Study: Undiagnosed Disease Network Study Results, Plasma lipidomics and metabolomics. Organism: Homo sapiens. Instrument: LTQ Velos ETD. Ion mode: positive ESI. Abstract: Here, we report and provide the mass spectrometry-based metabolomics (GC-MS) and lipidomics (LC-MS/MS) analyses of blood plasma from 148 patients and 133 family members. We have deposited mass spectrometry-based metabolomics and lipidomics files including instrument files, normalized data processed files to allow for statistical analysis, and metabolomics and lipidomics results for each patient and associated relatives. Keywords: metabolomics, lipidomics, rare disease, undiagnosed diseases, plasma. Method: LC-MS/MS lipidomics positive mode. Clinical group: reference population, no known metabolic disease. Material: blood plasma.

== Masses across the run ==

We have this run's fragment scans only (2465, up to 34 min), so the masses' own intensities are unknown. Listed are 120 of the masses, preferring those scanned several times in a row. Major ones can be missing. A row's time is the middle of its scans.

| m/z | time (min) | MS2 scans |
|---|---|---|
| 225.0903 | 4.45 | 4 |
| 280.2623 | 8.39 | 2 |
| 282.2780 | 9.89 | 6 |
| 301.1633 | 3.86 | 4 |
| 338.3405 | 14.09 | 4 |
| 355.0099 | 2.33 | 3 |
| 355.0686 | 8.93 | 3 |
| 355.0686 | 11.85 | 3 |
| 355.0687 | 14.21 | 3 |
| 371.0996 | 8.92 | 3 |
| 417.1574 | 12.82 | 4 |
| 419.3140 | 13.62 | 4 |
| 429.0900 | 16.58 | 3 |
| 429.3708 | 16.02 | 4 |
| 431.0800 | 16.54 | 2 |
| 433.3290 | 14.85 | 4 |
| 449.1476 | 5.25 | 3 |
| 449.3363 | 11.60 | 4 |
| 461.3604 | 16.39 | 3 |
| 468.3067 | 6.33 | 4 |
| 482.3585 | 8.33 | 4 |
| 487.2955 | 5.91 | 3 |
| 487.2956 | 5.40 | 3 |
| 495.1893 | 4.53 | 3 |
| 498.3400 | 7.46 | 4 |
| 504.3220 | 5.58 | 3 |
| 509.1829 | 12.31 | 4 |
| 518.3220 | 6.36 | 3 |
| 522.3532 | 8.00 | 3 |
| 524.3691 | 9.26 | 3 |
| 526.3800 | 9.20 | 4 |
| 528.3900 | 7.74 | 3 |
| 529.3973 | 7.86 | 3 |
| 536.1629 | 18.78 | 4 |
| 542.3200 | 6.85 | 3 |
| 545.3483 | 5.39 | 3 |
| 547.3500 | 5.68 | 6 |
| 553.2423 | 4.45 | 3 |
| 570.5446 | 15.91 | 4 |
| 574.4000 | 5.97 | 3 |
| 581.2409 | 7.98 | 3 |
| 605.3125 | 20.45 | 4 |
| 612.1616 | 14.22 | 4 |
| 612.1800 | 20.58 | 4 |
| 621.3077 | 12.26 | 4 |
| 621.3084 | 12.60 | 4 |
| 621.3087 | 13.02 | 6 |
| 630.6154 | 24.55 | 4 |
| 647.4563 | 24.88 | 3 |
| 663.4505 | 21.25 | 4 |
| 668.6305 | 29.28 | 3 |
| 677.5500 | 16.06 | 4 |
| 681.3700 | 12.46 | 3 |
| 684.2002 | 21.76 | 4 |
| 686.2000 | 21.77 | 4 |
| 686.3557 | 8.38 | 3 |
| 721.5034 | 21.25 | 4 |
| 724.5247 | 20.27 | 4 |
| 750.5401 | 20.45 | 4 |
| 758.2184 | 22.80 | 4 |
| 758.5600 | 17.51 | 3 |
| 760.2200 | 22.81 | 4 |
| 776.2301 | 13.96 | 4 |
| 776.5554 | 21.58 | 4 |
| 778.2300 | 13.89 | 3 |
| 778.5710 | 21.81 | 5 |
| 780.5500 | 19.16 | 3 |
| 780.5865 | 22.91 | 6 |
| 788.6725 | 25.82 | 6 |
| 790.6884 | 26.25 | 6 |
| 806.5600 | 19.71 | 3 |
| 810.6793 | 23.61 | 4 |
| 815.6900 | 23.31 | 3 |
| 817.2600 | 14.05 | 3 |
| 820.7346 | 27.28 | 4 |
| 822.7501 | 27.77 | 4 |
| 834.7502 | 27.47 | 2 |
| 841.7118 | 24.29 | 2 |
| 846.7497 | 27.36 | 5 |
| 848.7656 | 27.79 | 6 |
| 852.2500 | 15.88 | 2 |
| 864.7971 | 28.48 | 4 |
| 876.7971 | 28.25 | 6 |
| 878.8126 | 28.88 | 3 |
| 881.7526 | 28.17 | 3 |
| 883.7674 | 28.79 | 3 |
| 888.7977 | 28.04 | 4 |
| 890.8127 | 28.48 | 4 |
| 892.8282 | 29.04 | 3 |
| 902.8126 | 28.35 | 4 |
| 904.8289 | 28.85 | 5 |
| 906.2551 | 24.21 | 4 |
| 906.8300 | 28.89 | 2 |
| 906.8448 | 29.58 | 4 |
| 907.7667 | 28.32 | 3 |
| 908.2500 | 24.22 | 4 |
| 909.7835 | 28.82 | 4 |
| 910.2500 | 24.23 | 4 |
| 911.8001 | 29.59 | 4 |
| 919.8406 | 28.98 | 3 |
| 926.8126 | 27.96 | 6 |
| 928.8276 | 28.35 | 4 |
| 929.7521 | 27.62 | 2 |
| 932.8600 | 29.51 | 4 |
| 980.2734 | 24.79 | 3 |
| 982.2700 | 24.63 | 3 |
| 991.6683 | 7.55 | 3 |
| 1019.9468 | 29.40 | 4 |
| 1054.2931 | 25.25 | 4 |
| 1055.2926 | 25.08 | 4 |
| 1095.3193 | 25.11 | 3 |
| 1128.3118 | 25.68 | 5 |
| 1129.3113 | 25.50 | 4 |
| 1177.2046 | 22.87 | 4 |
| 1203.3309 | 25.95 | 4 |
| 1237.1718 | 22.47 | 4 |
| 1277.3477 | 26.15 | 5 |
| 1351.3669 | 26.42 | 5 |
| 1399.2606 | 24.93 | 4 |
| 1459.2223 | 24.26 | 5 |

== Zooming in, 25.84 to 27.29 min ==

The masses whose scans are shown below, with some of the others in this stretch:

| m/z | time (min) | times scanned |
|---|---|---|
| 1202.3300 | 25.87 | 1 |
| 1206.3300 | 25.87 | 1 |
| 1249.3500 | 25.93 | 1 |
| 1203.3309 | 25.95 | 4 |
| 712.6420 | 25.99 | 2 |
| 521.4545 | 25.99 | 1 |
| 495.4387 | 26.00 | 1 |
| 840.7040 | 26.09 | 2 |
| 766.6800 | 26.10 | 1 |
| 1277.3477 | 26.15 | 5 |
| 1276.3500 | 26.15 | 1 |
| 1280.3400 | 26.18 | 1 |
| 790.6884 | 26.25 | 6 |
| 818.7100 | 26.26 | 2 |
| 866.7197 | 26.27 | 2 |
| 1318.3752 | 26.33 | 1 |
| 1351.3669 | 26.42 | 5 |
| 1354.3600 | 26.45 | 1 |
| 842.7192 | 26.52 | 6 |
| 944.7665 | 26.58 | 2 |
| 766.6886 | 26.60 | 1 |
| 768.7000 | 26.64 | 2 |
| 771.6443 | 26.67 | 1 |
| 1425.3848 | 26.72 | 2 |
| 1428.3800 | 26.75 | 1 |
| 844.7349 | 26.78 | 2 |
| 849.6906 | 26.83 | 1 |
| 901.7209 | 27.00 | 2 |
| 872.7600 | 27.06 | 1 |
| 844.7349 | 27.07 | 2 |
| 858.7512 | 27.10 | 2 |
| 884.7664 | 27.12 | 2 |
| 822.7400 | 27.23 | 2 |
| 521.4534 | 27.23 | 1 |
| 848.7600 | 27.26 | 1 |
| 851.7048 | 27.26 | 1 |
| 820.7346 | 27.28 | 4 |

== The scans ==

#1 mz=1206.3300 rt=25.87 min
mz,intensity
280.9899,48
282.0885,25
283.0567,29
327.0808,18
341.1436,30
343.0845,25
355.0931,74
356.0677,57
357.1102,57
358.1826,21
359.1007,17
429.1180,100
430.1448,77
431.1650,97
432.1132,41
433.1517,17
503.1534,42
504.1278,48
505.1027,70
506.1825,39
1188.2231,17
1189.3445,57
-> Reads as siloxane background ion. A better scan would help confirm this.

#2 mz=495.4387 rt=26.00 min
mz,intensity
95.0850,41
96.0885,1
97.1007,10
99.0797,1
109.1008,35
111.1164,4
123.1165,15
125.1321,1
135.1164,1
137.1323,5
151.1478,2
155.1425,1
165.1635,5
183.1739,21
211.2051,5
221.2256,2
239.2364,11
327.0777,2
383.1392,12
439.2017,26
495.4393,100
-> Tentative composition C31H59O4+.
Peak formulas, by exact mass: 95.0850 C7H11+; 97.1007 C7H13+; 109.1008 C8H13+; 111.1164 C8H15+; 123.1165 C9H15+; 137.1323 C10H17+; 151.1478 C11H19+; 165.1635 C12H21+; 183.1739 C12H23O+; 211.2051 C14H27O+; 239.2364 C16H31O+; 495.4393 precursor

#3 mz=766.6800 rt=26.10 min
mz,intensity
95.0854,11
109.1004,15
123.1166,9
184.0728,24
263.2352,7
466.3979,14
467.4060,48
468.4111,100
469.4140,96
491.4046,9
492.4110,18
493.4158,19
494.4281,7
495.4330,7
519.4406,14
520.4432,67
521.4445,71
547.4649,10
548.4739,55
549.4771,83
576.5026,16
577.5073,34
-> Composition C47H90NO6+; not identified further. The selected precursor is its M+2 isotope peak.

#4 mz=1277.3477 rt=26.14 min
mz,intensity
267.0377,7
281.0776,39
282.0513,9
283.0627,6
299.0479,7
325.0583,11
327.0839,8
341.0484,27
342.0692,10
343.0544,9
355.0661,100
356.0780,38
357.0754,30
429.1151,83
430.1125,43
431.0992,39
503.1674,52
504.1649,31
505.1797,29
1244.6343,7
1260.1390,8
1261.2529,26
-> Reads as siloxane background ion. A better scan would help confirm this.

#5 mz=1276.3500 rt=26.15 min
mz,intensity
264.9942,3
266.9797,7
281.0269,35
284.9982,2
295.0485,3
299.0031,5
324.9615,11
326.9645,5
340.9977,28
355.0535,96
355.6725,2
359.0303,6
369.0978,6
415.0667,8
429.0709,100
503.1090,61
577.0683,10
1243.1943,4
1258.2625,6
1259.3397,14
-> Reads as siloxane background ion. A better scan would help confirm this.

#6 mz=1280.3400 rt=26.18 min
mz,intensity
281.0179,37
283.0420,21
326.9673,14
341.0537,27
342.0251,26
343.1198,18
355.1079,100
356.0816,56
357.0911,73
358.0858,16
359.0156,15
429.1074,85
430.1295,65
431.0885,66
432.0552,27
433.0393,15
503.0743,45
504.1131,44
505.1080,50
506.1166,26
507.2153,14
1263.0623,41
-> Reads as siloxane background ion. A better scan would help confirm this.

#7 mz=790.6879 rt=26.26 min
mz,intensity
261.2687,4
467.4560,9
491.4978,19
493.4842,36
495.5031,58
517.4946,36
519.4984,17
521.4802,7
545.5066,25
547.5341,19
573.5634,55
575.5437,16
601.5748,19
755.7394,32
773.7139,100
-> Composition C49H92NO6+; not identified further. A better scan would help confirm this.

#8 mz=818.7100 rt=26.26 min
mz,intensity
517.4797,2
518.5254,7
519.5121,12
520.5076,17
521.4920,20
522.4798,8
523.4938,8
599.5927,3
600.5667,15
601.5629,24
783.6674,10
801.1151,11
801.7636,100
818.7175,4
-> Tentative composition C51H94NO6+. The selected precursor is its M+2 isotope peak.

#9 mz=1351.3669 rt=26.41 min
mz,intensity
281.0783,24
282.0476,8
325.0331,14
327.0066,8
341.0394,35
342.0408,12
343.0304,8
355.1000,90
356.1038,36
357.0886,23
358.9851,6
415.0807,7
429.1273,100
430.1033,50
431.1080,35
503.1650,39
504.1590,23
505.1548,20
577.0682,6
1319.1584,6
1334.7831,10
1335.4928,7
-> Reads as siloxane background ion. A better scan would help confirm this.

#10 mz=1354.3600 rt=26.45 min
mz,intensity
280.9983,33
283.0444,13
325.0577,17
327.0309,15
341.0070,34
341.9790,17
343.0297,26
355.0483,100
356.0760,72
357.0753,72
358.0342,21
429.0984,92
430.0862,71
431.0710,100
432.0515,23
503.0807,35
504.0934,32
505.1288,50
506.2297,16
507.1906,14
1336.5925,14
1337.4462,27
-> Reads as siloxane background ion. A better scan would help confirm this.

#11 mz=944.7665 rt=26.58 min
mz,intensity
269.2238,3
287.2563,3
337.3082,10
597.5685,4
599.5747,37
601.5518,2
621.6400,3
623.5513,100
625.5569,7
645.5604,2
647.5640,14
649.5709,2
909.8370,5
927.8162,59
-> C61H102NO6+; most likely C61H98O6 as [M+NH4]+. No structure assigned. A better scan would help confirm this.
Peak formulas, by exact mass: 337.3082 C22H41O2+; 599.5747 C41H75O2+; 623.5513 C46H71+; 647.5640 C44H73NO2+•

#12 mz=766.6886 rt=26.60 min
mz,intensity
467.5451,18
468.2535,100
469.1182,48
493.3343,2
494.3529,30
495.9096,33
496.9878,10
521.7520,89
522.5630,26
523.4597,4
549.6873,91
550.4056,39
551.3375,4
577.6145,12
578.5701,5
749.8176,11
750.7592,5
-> Composition C47H92NO6+; not identified further. A better scan would help confirm this. Some main peaks are unassigned, so the spectrum may be mixed.

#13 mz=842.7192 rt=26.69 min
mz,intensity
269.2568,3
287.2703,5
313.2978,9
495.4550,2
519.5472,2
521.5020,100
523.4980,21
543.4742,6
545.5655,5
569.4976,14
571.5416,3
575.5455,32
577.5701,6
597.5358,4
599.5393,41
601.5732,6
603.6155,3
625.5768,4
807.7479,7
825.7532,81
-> Tentative composition C53H96NO6+.

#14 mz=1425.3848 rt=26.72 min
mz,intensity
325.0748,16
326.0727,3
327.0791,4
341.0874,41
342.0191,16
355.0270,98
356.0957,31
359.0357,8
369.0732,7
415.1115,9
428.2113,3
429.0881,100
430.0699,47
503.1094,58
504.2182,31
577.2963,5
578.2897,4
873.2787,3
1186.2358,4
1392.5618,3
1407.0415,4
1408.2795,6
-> Reads as siloxane background ion. A better scan would help confirm this.

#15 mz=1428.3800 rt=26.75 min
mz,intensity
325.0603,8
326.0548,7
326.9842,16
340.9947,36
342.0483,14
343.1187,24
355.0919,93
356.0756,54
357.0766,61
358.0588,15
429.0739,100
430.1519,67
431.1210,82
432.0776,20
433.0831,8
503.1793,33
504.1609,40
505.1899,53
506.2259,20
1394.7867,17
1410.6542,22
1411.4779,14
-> Reads as siloxane background ion. A better scan would help confirm this.

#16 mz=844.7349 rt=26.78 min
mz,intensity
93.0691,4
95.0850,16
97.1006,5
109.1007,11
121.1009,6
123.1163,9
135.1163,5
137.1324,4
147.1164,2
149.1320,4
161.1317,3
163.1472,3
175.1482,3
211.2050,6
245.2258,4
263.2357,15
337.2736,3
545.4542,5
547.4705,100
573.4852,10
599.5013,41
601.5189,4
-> triacylglycerol; TG 50:4; C53H94O6; [M+NH4]+.
Peak formulas, by exact mass: 95.0850 C7H11+; 97.1006 C7H13+; 109.1007 C8H13+; 121.1009 C9H13+; 123.1163 C9H15+; 135.1163 C10H15+; 137.1324 C10H17+; 149.1320 C11H17+; 211.2050 C14H27O+; 245.2258 C18H29+; 263.2357 C18H31O+; 545.4542 C35H61O4+; 547.4705 C35H63O4+; 573.4852 C37H65O4+; 599.5013 C39H67O4+

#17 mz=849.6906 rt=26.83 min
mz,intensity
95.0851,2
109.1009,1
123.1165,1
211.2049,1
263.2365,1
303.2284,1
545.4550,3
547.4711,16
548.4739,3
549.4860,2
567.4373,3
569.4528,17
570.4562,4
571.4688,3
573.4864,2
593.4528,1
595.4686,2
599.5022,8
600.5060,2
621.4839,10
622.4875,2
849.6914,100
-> Comes out with scan 16, and the two masses fit one molecule, C53H94O6, as [M+NH4]+ there and [M+Na]+ here. That would make the ion C53H94NaO6+.
Peak formulas, by exact mass: 95.0851 C7H11+; 109.1009 C8H13+; 123.1165 C9H15+; 211.2049 C14H27O+; 263.2365 C18H31O+; 303.2284 C18H32NaO2+; 545.4550 C35H61O4+; 547.4711 C35H63O4+; 573.4864 C37H65O4+; 593.4528 C37H62NaO4+; 599.5022 C39H67O4+; 621.4839 C39H66NaO4+; 849.6914 precursor

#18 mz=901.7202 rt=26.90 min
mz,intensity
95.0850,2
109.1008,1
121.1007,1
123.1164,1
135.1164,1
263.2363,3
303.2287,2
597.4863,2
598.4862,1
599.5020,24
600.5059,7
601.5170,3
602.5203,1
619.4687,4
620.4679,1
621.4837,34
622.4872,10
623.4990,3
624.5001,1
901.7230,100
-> Tentative composition C57H98NaO6+.
Peak formulas, by exact mass: 95.0850 C7H11+; 109.1008 C8H13+; 263.2363 C18H31O+; 303.2287 C18H32NaO2+; 597.4863 C39H65O4+; 599.5020 C39H67O4+; 901.7230 precursor

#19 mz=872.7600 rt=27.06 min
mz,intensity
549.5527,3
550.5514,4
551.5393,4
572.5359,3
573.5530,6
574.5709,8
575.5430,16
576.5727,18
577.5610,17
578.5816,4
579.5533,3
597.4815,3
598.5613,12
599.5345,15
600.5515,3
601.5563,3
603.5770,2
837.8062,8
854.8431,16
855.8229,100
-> Tentative composition C55H100NO6+. The selected precursor is its M+2 isotope peak.

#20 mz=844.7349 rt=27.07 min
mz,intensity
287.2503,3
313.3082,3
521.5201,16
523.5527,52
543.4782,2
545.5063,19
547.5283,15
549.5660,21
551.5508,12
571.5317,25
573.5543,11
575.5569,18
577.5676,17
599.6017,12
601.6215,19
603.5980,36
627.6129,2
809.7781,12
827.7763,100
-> Tentative composition C53H98NO6+.

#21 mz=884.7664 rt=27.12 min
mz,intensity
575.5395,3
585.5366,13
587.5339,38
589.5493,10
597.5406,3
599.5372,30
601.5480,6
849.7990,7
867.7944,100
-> Tentative composition C56H102NO6+. A better scan would help confirm this. Some main peaks are unassigned, so the spectrum may be mixed.

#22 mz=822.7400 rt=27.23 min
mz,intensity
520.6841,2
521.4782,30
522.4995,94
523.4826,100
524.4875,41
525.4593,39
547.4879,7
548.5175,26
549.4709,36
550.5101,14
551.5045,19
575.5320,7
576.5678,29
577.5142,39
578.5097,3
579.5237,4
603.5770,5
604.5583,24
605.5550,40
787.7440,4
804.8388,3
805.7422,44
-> Tentative composition C51H98NO6+. The selected precursor is its M+2 isotope peak.

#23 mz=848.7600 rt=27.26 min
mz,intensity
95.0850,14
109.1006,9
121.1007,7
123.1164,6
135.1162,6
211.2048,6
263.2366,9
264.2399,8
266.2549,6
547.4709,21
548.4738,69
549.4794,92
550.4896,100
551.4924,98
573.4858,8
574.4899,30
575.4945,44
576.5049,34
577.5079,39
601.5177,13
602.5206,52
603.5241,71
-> Tentative composition C53H100NO6+. The selected precursor is its M+2 isotope peak.

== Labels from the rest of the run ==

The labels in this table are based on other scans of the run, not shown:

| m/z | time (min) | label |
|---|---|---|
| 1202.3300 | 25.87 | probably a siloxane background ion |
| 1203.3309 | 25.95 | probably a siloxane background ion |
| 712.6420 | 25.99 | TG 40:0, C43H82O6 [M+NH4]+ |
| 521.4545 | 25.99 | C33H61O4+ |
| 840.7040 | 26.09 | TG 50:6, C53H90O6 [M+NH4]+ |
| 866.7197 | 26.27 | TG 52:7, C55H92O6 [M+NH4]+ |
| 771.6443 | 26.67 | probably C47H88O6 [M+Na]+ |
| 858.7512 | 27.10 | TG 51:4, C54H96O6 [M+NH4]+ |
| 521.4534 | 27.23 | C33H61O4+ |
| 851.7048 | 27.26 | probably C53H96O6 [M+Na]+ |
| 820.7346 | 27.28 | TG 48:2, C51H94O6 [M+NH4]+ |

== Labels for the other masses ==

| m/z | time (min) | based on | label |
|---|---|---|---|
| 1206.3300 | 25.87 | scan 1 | probably a siloxane background ion |
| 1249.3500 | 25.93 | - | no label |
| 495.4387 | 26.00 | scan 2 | tentatively C31H59O4+ |
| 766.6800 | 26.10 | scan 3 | perhaps an isotope peak of C47H90NO6+ |
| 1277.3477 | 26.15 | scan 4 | probably a siloxane background ion |
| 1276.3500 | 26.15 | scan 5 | probably a siloxane background ion |
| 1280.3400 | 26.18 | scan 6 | probably a siloxane background ion |
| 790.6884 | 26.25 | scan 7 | probably C49H92NO6+ |
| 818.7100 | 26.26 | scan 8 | perhaps an isotope peak of C51H94NO6+ |
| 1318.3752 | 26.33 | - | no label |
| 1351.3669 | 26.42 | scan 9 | probably a siloxane background ion |
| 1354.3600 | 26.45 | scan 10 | probably a siloxane background ion |
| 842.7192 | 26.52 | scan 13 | tentatively C53H96NO6+ |
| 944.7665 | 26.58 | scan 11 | probably C61H98O6 [M+NH4]+ |
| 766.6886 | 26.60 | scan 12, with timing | probably [M+NH4]+ of the molecule that gives 771.6443 (C47H88O6) |
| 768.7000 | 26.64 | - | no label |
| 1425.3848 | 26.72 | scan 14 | probably a siloxane background ion |
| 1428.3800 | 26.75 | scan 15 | probably a siloxane background ion |
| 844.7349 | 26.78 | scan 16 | TG 50:4, C53H94O6 [M+NH4]+ |
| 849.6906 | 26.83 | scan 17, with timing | probably [M+Na]+ of the molecule that gives 844.7349 (TG 50:4) |
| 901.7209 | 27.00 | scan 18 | tentatively C57H98NaO6+ |
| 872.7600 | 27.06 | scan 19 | perhaps an isotope peak of C55H100NO6+ |
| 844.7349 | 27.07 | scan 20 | tentatively C53H98NO6+ |
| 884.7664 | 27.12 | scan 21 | tentatively C56H102NO6+ (the spectrum may be mixed) |
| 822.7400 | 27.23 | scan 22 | perhaps an isotope peak of C51H98NO6+ |
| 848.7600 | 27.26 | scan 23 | perhaps an isotope peak of C53H100NO6+ |

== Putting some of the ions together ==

- At 26.67 min, 2 masses probably come from one molecule, C47H88O6: 771.6443 [M+Na]+ and 766.6886 [M+NH4]+.
- At 26.78 min, 2 masses probably come from one molecule, TG 50:4 (C53H94O6): 844.7349 [M+NH4]+ and 849.6906 [M+Na]+.